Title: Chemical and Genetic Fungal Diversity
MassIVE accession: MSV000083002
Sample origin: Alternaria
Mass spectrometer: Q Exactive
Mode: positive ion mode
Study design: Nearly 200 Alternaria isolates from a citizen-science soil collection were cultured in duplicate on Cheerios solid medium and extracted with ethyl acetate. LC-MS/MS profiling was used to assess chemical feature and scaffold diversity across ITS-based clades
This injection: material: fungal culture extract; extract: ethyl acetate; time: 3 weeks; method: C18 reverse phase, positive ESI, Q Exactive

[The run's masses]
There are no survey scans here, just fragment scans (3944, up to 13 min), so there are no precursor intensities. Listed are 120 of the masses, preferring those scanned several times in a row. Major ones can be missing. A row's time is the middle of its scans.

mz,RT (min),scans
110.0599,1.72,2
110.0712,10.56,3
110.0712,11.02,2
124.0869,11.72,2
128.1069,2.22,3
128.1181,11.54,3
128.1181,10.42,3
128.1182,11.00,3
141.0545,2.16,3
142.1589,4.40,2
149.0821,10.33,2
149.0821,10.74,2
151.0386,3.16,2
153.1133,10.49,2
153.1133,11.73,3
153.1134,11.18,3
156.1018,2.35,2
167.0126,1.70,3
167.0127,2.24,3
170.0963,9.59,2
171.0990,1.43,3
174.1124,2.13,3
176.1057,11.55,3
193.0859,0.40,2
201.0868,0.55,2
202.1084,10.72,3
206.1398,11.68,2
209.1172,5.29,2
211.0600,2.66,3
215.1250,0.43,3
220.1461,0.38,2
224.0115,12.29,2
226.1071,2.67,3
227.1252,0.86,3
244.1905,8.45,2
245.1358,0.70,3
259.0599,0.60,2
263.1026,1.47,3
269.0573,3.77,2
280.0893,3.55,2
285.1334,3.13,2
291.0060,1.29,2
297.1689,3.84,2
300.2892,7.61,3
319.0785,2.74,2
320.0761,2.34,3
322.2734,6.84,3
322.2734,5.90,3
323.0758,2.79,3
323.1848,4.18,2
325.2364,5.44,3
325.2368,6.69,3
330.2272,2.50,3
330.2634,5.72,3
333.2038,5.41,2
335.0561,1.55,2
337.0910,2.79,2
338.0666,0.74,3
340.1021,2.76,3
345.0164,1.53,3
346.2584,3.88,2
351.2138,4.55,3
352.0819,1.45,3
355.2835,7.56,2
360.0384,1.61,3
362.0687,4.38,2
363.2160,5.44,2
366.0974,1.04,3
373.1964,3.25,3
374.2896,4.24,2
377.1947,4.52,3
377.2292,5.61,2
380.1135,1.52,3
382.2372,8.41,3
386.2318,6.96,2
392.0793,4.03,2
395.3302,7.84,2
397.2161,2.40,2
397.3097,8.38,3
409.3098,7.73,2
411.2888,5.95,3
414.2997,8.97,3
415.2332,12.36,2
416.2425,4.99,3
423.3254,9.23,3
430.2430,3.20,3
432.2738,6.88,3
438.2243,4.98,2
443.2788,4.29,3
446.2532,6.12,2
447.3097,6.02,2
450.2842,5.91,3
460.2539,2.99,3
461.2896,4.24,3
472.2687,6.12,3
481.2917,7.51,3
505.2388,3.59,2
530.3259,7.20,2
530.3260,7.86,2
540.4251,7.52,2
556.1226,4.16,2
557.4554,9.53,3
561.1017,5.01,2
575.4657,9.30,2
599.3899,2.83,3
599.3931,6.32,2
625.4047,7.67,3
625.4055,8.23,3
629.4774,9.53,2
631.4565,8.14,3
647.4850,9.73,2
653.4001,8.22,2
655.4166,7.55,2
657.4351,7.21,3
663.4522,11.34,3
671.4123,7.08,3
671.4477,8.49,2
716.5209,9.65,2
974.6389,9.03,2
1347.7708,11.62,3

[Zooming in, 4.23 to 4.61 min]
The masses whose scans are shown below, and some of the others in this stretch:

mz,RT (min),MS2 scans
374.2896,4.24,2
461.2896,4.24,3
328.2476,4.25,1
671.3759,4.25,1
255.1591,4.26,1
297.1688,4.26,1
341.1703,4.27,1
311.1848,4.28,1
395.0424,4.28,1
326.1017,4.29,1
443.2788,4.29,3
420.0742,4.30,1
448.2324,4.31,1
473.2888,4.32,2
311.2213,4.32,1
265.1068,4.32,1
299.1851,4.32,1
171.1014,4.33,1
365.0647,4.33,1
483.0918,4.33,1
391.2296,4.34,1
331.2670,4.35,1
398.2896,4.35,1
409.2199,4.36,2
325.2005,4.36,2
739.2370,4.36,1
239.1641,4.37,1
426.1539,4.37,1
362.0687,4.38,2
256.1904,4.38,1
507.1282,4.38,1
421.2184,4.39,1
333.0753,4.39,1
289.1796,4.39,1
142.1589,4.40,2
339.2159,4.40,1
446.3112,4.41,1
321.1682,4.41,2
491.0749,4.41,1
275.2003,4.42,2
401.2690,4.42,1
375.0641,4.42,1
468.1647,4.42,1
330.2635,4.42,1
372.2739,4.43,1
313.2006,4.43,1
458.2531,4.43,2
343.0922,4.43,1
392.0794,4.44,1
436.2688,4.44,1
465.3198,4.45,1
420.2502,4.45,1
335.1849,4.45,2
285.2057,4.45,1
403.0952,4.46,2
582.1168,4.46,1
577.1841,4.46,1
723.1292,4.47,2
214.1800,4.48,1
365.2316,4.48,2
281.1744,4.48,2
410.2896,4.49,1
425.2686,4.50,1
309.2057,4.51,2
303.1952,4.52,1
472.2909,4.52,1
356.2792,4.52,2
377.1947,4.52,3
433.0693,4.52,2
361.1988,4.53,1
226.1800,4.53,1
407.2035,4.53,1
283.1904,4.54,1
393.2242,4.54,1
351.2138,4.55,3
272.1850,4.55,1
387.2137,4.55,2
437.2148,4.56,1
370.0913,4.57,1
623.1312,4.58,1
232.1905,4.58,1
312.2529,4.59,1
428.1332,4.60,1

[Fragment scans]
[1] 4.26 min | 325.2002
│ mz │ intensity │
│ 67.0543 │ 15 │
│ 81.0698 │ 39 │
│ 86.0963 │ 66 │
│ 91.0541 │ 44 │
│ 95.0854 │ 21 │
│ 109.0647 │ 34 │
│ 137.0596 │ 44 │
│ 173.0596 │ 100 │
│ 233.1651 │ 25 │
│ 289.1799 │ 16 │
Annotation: Losses from the precursor: 2 H2O to 289.1799. By mass alone: 109.0647 C7H9O+, 95.0854 C7H11+, 91.0541 C7H7+, 86.0963 C5H12N+, 81.0698 C6H9+, 67.0543 C5H7+.

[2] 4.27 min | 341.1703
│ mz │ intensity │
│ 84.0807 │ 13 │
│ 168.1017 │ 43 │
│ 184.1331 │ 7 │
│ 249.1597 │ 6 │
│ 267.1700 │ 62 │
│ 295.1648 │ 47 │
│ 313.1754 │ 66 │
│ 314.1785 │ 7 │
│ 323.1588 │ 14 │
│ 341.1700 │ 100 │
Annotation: The ion is C16H25N2O6+. Confidence 0.99.
Fragment ions:
84.0807 C5H10N+
168.1017 C9H14NO2+
184.1331 C10H18NO2+
249.1597 C14H21N2O2+ (C2H4O4 lost)
267.1700 C14H23N2O3+ (C2H2O3 lost)
295.1648 C15H23N2O4+ (CH2O2 lost)
313.1754 C15H25N2O5+ (CO lost)
323.1588 C16H23N2O5+ (H2O lost)
341.1700 C16H25N2O6+ precursor

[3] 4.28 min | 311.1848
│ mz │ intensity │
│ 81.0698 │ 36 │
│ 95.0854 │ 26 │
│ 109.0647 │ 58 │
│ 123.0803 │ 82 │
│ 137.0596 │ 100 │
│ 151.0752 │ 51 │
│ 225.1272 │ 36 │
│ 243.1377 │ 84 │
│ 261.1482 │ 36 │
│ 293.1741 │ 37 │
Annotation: The ion is C17H27O5+. Confidence 1.00.
Fragment ions:
81.0698 C6H9+
95.0854 C7H11+
109.0647 C7H9O+
123.0803 C8H11O+
137.0596 C8H9O2+
151.0752 C9H11O2+
225.1272 C16H17O+
243.1377 C16H19O2+
261.1482 C16H21O3+
293.1741 C17H25O4+ (H2O lost)

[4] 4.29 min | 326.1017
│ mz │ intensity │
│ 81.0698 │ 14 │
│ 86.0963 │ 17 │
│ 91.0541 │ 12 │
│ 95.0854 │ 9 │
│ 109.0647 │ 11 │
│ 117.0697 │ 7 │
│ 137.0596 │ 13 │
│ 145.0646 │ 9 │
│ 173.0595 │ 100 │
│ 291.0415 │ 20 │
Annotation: The ion is C18H16NO5+. Confidence 1.00.
Fragment ions:
81.0698 C6H9+
91.0541 C7H7+
109.0647 C7H9O+
117.0697 C9H9+
137.0596 C8H9O2+
145.0646 C10H9O+
173.0595 C11H9O2+

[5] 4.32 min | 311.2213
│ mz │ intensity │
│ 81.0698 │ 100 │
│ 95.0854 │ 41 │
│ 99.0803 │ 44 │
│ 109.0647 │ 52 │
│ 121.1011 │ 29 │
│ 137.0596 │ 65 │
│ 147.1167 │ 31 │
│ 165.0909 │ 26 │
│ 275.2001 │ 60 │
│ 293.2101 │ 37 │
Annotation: The ion is C18H31O4+. Confidence 1.00.
Fragment ions:
81.0698 C6H9+
95.0854 C7H11+
99.0803 C6H11O+
109.0647 C7H9O+
137.0596 C8H9O2+
147.1167 C11H15+
165.0909 C10H13O2+
275.2001 C18H27O2+ (2 H2O lost)
293.2101 C18H29O3+ (H2O lost)

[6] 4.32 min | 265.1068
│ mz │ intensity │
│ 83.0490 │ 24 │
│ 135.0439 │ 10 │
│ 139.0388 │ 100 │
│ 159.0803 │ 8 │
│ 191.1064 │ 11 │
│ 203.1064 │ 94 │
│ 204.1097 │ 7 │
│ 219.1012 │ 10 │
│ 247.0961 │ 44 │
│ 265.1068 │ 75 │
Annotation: The ion is C14H17O5+. Confidence 1.00.
Fragment ions:
83.0490 C5H7O+
135.0439 C8H7O2+
139.0388 C7H7O3+
159.0803 C11H11O+
191.1064 C12H15O2+ (C2H2O3 lost)
203.1064 C13H15O2+ (CH2O3 lost)
219.1012 C13H15O3+ (CH2O2 lost)
247.0961 C14H15O4+ (H2O lost)
265.1068 C14H17O5+ precursor

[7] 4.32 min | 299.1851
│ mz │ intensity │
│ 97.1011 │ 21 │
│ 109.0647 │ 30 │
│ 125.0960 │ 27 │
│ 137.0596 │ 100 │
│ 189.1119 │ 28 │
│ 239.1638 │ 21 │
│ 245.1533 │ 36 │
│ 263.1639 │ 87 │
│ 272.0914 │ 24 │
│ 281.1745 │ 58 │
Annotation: The ion is C16H27O5+. Confidence 0.99.
Fragment ions:
97.1011 C7H13+
109.0647 C7H9O+
125.0960 C8H13O+
137.0596 C8H9O2+
189.1119 C9H17O4+
239.1638 C14H23O3+ (C2H4O2 lost)
245.1533 C16H21O2+ (3 H2O lost)
263.1639 C16H23O3+ (2 H2O lost)
281.1745 C16H25O4+ (H2O lost)

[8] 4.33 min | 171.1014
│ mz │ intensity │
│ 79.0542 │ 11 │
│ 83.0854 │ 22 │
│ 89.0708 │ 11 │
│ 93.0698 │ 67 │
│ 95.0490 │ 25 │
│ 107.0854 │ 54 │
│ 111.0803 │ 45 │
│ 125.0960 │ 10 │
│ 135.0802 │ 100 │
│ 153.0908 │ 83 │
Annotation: The ion is C9H15O3+. Confidence 1.00.
Fragment ions:
79.0542 C6H7+ (C3H8O3 lost)
83.0854 C6H11+ (C3H4O3 lost)
93.0698 C7H9+ (C2H6O3 lost)
95.0490 C6H7O+ (C3H8O2 lost)
107.0854 C8H11+ (CH2O2 + H2O lost)
111.0803 C7H11O+ (C2H4O2 lost)
125.0960 C8H13O+ (CH2O2 lost)
135.0802 C9H11O+ (2 H2O lost)
153.0908 C9H13O2+ (H2O lost)

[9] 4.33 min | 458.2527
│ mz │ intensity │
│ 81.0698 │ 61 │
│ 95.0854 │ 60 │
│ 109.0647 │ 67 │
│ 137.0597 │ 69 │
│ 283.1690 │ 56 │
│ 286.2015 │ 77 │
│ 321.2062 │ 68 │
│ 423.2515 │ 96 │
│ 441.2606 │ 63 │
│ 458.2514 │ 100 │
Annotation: Ion formula probably C26H36NO6+. Confidence 0.59.
Fragment ions:
81.0698 C6H9+
95.0854 C7H11+
109.0647 C7H9O+
137.0597 C8H9O2+
283.1690 C19H23O2+
286.2015 C15H28NO4+
321.2062 C19H29O4+
458.2514 C26H36NO6+ precursor

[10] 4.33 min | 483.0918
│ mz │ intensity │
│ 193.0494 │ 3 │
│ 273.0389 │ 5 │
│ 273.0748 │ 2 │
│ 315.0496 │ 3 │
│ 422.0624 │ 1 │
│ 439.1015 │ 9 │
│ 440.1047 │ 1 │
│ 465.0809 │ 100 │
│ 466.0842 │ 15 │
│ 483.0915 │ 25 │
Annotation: Level 4: C24H19O11+.
Fragment ions:
273.0389 C14H9O6+
439.1015 C23H19O9+ (CO2 lost)
465.0809 C24H17O10+ (H2O lost)
483.0915 C24H19O11+ precursor

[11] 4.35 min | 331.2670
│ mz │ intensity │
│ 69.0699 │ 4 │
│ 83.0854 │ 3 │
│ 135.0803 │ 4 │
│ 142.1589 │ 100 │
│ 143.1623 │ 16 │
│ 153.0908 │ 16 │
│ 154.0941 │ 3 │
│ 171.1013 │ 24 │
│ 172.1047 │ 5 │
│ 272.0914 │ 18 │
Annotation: Ion formula probably C18H36NO4+. The selected precursor is its M+1 isotope peak. Confidence 0.77.

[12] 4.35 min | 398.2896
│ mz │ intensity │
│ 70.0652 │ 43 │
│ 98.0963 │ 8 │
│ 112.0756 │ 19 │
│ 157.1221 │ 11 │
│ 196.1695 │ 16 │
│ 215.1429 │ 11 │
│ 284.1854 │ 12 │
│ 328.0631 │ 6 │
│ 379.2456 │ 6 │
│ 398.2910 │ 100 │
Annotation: Ion formula probably C22H40NO5+. Confidence 0.81.
Fragment ions:
70.0652 C4H8N+
98.0963 C6H12N+
112.0756 C6H10NO+
157.1221 C9H17O2+
196.1695 C12H22NO+
215.1429 C15H19O+
284.1854 C15H26NO4+
398.2910 C22H40NO5+ precursor

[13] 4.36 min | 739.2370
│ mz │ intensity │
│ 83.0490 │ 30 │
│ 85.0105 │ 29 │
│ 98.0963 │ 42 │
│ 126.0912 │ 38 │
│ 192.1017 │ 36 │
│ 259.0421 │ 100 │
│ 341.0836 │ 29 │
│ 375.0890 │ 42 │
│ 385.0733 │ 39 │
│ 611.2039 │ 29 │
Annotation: Tentative formulas, best first: C33H43N2O15S+, score 0.11. By mass alone: 126.0912 C7H12NO+, 98.0963 C6H12N+, 83.0490 C5H7O+.

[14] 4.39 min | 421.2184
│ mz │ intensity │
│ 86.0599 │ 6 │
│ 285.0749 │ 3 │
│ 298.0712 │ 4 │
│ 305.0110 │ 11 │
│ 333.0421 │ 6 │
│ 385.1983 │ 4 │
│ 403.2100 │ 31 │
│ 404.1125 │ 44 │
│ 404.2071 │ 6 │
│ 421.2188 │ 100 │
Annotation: Ion formula probably C21H34NaO7+. A better scan would help confirm this.

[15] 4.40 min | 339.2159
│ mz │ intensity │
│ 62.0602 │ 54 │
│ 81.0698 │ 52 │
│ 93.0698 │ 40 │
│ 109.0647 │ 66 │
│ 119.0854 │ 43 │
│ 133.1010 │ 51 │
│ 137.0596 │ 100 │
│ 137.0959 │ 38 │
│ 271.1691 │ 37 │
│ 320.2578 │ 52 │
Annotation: Ion C19H31O5+, likely [M+H]+ of C19H30O5; structure open. Confidence 0.76.
Fragment ions:
81.0698 C6H9+
93.0698 C7H9+
109.0647 C7H9O+
119.0854 C9H11+
133.1010 C10H13+
137.0596 C8H9O2+
137.0959 C9H13O+
271.1691 C18H23O2+

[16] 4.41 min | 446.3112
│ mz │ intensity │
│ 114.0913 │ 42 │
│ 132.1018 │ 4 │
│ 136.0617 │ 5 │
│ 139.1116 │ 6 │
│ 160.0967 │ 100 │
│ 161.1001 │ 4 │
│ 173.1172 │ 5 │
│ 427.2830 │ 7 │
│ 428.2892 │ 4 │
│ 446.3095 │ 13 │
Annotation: Tentative formulas, best first: C23H44NO7+, score 0.34. By mass alone: 173.1172 C9H17O3+, 160.0967 C7H14NO3+, 139.1116 C9H15O+, 136.0617 C5H6N5+, 114.0913 C6H12NO+.

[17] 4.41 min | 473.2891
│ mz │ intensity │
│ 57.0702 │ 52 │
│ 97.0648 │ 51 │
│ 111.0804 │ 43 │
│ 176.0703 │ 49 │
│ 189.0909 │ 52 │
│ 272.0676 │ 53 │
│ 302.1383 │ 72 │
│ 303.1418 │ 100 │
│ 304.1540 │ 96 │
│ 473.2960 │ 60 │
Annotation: By mass alone: 111.0804 C7H11O+, 97.0648 C6H9O+, 57.0702 C4H9+.

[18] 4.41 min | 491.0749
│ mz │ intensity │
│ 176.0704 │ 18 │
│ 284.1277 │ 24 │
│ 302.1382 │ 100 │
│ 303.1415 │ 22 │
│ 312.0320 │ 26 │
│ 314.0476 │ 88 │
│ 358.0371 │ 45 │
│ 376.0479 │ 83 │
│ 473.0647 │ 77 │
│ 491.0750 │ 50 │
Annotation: Losses from the precursor: H2O to 473.0647.

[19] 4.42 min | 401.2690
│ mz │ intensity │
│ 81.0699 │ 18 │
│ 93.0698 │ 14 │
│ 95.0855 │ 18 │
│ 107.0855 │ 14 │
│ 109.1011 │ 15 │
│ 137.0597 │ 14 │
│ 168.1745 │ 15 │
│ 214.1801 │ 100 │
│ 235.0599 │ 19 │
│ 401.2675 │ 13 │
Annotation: Ion formula probably C25H37O4+.

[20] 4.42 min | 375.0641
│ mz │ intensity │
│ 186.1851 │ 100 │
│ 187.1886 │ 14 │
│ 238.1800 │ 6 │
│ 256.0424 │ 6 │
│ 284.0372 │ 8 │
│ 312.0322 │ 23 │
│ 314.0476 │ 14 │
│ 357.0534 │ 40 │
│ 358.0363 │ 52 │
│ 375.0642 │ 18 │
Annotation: Ion C17H15N2O6S+, likely [M+H]+ of C17H14N2O6S; structure open.

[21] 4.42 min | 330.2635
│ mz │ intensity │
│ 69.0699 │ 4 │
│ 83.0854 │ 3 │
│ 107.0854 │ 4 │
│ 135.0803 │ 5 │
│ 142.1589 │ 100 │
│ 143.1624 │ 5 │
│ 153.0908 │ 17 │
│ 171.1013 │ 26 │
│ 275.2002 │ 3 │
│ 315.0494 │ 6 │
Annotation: Ion formula probably C18H36NO4+. Confidence 0.81.
Fragment ions:
69.0699 C5H9+
135.0803 C9H11O+
142.1589 C9H20N+
153.0908 C9H13O2+
171.1013 C9H15O3+

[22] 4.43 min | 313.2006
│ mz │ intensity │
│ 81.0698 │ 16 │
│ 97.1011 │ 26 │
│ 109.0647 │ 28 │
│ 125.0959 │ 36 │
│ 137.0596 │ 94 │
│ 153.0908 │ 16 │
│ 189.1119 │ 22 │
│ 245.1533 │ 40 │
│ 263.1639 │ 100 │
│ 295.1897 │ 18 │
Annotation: The ion is C17H29O5+. Confidence 0.99.
Fragment ions:
81.0698 C6H9+
97.1011 C7H13+
109.0647 C7H9O+
125.0959 C8H13O+
137.0596 C8H9O2+
153.0908 C9H13O2+
189.1119 C9H17O4+
245.1533 C16H21O2+
263.1639 C16H23O3+
295.1897 C17H27O4+ (H2O lost)

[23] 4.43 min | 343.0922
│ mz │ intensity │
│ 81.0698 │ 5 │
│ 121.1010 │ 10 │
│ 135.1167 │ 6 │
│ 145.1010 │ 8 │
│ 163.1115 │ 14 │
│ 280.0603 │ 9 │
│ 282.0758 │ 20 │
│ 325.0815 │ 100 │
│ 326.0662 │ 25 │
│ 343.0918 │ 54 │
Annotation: Ion formula probably C17H15N2O6+. Confidence 0.76.
Fragment ions:
81.0698 C6H9+
280.0603 C16H10NO4+ (CH5NO2 lost)
282.0758 C16H12NO4+ (CH3NO2 lost)
325.0815 C17H13N2O5+ (H2O lost)
326.0662 C17H12NO6+ (NH3 lost)
343.0918 C17H15N2O6+ precursor

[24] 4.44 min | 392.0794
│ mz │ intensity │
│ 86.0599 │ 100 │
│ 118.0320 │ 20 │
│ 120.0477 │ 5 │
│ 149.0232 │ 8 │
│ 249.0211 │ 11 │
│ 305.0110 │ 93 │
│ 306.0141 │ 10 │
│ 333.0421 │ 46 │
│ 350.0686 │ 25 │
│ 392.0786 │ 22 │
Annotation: Ion C18H18NO7S+, likely [M+H]+ of C18H17NO7S; structure open. Confidence 0.76.
Fragment ions:
86.0599 C4H8NO+
118.0320 C4H8NOS+
120.0477 C4H10NOS+
149.0232 C8H5O3+
249.0211 C12H9O4S+
305.0110 C14H9O6S+ (C4H9NO lost)
333.0421 C16H13O6S+ (C2H5NO lost)
350.0686 C16H16NO6S+ (C2H2O lost)
392.0786 C18H18NO7S+ precursor

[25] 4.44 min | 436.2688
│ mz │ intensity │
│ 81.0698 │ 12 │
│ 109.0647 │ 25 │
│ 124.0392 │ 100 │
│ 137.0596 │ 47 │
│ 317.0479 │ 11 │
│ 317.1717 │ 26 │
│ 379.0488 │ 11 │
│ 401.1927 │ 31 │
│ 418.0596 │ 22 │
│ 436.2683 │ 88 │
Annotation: Ion formula probably C24H38NO6+. Another ion of the same compound would help confirm this. Confidence 0.81.
Fragment ions:
81.0698 C6H9+
109.0647 C7H9O+
137.0596 C8H9O2+
436.2683 C24H38NO6+ precursor

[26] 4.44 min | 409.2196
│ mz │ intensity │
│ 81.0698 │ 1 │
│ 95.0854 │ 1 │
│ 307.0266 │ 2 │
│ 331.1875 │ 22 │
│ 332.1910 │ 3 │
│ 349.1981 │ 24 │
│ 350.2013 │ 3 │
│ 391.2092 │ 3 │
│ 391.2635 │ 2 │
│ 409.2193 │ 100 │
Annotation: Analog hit: Grayanotoxin I | CC(=O)OC1C2CCC3C(C)(O)C4CC(O)C(C)(C)C4(O)C(O)CC13CC2(C)O | [M+Na]+ | delta -26.0157 | -C2H2. Ion C20H34NaO7+, neutral C20H34O7. The link is tentative.
Fragment ions:
81.0698 C6H9+
95.0854 C7H11+
331.1875 C18H28NaO4+ (C2H6O3 lost)
349.1981 C18H30NaO5+ (C2H4O2 lost)
391.2092 C20H32NaO6+ (H2O lost)
409.2193 C20H34NaO7+ precursor

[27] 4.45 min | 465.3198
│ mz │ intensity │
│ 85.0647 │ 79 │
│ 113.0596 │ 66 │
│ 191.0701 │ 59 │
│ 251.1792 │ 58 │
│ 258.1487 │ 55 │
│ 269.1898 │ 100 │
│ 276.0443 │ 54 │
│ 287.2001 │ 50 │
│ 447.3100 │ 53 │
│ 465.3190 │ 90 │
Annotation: Ion C27H45O6+, likely [M+H]+ of C27H44O6; structure open. Confidence 0.76.
Fragment ions:
85.0647 C5H9O+
113.0596 C6H9O2+
191.0701 C11H11O3+
251.1792 C19H23+
287.2001 C19H27O2+
447.3100 C27H43O5+ (H2O lost)
465.3190 C27H45O6+ precursor

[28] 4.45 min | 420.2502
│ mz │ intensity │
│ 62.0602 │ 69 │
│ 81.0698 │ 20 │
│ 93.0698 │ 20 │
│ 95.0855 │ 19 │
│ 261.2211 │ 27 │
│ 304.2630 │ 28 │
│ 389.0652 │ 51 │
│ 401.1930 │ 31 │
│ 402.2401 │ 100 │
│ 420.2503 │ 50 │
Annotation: Losses from the precursor: H2O to 402.2401. By mass alone: 95.0855 C7H11+, 93.0698 C7H9+, 81.0698 C6H9+, 62.0602 C2H8NO+.

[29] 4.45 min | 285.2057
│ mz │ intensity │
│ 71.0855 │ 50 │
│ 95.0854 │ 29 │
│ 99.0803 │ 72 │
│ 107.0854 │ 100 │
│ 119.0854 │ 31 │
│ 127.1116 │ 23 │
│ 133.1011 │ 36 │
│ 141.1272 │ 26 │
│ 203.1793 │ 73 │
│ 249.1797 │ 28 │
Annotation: Ion C16H29O4+, likely [M+H]+ of C16H28O4; structure open. Confidence 0.79.
Fragment ions:
71.0855 C5H11+
95.0854 C7H11+
99.0803 C6H11O+
107.0854 C8H11+
119.0854 C9H11+
127.1116 C8H15O+
133.1011 C10H13+
141.1272 C9H17O+
203.1793 C15H23+

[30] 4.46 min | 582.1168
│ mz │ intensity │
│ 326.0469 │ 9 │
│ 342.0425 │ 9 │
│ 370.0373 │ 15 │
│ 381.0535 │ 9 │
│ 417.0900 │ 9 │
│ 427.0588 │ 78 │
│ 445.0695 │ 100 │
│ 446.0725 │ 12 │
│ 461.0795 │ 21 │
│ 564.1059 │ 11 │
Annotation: Ion formula probably C27H24N3O10S+. Confidence 0.77.
Fragment ions:
326.0469 C17H12NO4S+
342.0425 C17H12NO5S+
370.0373 C18H12NO6S+
381.0535 C19H13N2O5S+
417.0900 C23H17N2O4S+
427.0588 C20H15N2O7S+
445.0695 C20H17N2O8S+
461.0795 C24H17N2O6S+
564.1059 C27H22N3O9S+ (H2O lost)

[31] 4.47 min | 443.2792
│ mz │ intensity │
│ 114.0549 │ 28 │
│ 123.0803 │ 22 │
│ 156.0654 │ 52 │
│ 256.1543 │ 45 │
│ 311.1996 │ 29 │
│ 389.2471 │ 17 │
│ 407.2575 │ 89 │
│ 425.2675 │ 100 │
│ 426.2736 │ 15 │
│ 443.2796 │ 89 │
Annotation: The ion is C27H39O5+. A better scan would help confirm this. Confidence 0.98.
Fragment ions:
123.0803 C8H11O+
311.1996 C21H27O2+
389.2471 C27H33O2+ (3 H2O lost)
407.2575 C27H35O3+ (2 H2O lost)
425.2675 C27H37O4+ (H2O lost)
443.2796 C27H39O5+ precursor

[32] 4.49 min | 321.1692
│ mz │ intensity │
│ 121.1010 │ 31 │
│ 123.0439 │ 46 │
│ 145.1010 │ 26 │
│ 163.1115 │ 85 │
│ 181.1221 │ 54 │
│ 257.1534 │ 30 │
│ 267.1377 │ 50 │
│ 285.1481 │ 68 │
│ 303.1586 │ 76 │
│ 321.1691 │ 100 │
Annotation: Ion C18H25O5+, likely [M+H]+ of C18H24O5; structure open. Confidence 0.97.
Possible structures for C18H24O5 [M+H]+ (probability):
CC12CCC3C(CCC4(O)C(O)C(=O)C=CC34O)C1CCC2=O (0.04)
Tricycloalternarene L, CC(CCC(=O)O)C1=CCC2(C)OC3=C(CC12)C(=O)CCC3O (0.03)
Tricycloalternarene a, CC(CCC(=O)O)C1=CCC2(C)OC3=C(CC12)C(=O)C(O)CC3 (0.03)
none of these (0.90)
Fragment ions:
123.0439 C7H7O2+
145.1010 C11H13+
163.1115 C11H15O+
181.1221 C11H17O2+
257.1534 C17H21O2+ (CH2O2 + H2O lost)
267.1377 C18H19O2+ (3 H2O lost)
285.1481 C18H21O3+ (2 H2O lost)
303.1586 C18H23O4+ (H2O lost)
321.1691 C18H25O5+ precursor

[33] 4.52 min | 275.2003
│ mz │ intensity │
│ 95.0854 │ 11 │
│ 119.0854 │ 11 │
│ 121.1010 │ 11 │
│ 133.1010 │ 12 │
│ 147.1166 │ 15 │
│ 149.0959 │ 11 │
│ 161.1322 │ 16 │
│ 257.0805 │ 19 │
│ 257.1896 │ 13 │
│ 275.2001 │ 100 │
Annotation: The ion is C18H27O2+. Confidence 1.00. Likely class: Fatty Acyls.
Fragment ions:
95.0854 C7H11+
119.0854 C9H11+
133.1010 C10H13+
147.1166 C11H15+
149.0959 C10H13O+
161.1322 C12H17+
257.1896 C18H25O+ (H2O lost)
275.2001 C18H27O2+ precursor

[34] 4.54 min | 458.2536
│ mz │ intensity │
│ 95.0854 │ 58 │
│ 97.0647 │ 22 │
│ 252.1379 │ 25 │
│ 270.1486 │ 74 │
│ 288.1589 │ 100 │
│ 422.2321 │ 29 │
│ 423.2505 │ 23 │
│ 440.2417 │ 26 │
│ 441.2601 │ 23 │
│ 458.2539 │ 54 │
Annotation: Ion formula probably C26H36NO6+. Confidence 0.82.
Fragment ions:
95.0854 C7H11+
97.0647 C6H9O+
252.1379 C17H18NO+
270.1486 C17H20NO2+
288.1589 C17H22NO3+
422.2321 C26H32NO4+ (2 H2O lost)
440.2417 C26H34NO5+ (H2O lost)
458.2539 C26H36NO6+ precursor

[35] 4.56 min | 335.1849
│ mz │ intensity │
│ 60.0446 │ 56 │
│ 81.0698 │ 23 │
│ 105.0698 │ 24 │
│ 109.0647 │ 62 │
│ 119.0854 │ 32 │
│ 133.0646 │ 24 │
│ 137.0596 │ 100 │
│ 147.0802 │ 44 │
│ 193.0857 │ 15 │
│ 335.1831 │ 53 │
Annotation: Ion C19H27O5+, likely [M+H]+ of C19H26O5; structure open. Confidence 0.80.
Fragment ions:
81.0698 C6H9+
105.0698 C8H9+
109.0647 C7H9O+
119.0854 C9H11+
133.0646 C9H9O+
137.0596 C8H9O2+
147.0802 C10H11O+
193.0857 C11H13O3+
335.1831 C19H27O5+ precursor

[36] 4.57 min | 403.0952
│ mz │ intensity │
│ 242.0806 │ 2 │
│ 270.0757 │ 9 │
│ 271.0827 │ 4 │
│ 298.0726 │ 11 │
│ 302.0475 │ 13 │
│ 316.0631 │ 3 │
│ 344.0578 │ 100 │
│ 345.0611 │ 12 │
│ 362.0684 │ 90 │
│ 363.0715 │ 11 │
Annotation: Probably not a sample metabolite as such: iron adduct ion, FeC18H23N2O5+. Confidence 0.65.

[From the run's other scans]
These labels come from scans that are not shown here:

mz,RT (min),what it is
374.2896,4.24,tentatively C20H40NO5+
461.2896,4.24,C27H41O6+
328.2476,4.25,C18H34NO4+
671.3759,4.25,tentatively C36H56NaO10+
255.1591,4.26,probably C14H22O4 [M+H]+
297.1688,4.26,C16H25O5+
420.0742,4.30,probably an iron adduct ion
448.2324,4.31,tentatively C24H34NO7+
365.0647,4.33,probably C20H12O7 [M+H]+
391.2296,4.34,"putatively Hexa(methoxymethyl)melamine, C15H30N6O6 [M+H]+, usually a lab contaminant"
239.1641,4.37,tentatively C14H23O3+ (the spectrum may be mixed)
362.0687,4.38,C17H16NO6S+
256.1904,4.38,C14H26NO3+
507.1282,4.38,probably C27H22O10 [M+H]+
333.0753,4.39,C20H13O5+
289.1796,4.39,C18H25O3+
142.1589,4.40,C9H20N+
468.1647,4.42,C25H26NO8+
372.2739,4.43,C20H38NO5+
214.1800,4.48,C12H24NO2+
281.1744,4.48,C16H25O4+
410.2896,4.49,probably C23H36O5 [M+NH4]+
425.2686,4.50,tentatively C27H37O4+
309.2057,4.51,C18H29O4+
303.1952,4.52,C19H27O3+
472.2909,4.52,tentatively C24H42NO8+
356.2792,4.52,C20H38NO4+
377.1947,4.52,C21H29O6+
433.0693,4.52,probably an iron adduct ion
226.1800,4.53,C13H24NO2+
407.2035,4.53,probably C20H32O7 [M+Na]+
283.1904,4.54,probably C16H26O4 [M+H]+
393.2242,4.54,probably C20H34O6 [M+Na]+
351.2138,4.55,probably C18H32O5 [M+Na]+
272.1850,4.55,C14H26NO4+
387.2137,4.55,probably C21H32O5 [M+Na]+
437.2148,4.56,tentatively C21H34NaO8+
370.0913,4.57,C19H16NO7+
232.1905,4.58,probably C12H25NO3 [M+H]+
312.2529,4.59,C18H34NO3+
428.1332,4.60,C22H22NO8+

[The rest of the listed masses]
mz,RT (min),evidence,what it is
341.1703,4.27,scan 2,C16H25N2O6+
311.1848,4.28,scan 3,C17H27O5+
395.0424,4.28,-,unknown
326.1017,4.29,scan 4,C18H16NO5+
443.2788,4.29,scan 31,probably C27H39O5+
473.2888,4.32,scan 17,unknown
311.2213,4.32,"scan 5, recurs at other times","C18H31O4+ (perhaps background, or a peak's tail)"
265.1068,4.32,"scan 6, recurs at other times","C14H17O5+ (perhaps background, or a peak's tail)"
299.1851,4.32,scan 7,C16H27O5+
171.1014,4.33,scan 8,C9H15O3+
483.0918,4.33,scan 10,C24H19O11+
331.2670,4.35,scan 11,perhaps an isotope peak of C18H36NO4+
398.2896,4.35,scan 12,tentatively C22H40NO5+
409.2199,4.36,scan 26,probably C20H34O7 [M+Na]+
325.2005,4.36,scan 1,unknown
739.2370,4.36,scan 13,unknown
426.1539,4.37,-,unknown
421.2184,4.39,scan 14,tentatively C21H34NaO7+
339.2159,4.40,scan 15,probably C19H30O5 [M+H]+
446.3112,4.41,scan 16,unknown
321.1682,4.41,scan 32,probably C18H24O5 [M+H]+
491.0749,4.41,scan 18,unknown
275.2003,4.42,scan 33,C18H27O2+
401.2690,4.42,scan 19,tentatively C25H37O4+
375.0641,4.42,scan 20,probably C17H14N2O6S [M+H]+
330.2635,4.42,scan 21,tentatively C18H36NO4+
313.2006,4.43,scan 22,C17H29O5+
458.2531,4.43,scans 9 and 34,tentatively C26H36NO6+
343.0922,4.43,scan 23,tentatively C17H15N2O6+
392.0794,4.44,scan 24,probably C18H17NO7S [M+H]+
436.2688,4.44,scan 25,tentatively C24H38NO6+
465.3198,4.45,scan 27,probably C27H44O6 [M+H]+
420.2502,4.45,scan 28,unknown
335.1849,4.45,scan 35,probably C19H26O5 [M+H]+
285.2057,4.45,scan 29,probably C16H28O4 [M+H]+
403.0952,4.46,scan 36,probably an iron adduct ion
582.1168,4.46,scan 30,tentatively C27H24N3O10S+
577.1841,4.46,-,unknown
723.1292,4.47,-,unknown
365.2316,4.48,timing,probably [M+H]+ of the molecule that gives 387.2137 (C21H32O5)
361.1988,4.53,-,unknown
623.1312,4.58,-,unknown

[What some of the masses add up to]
- At 4.55 min, 2 masses probably come from one molecule, C21H32O5: 387.2137 [M+Na]+ and 365.2316 [M+H]+.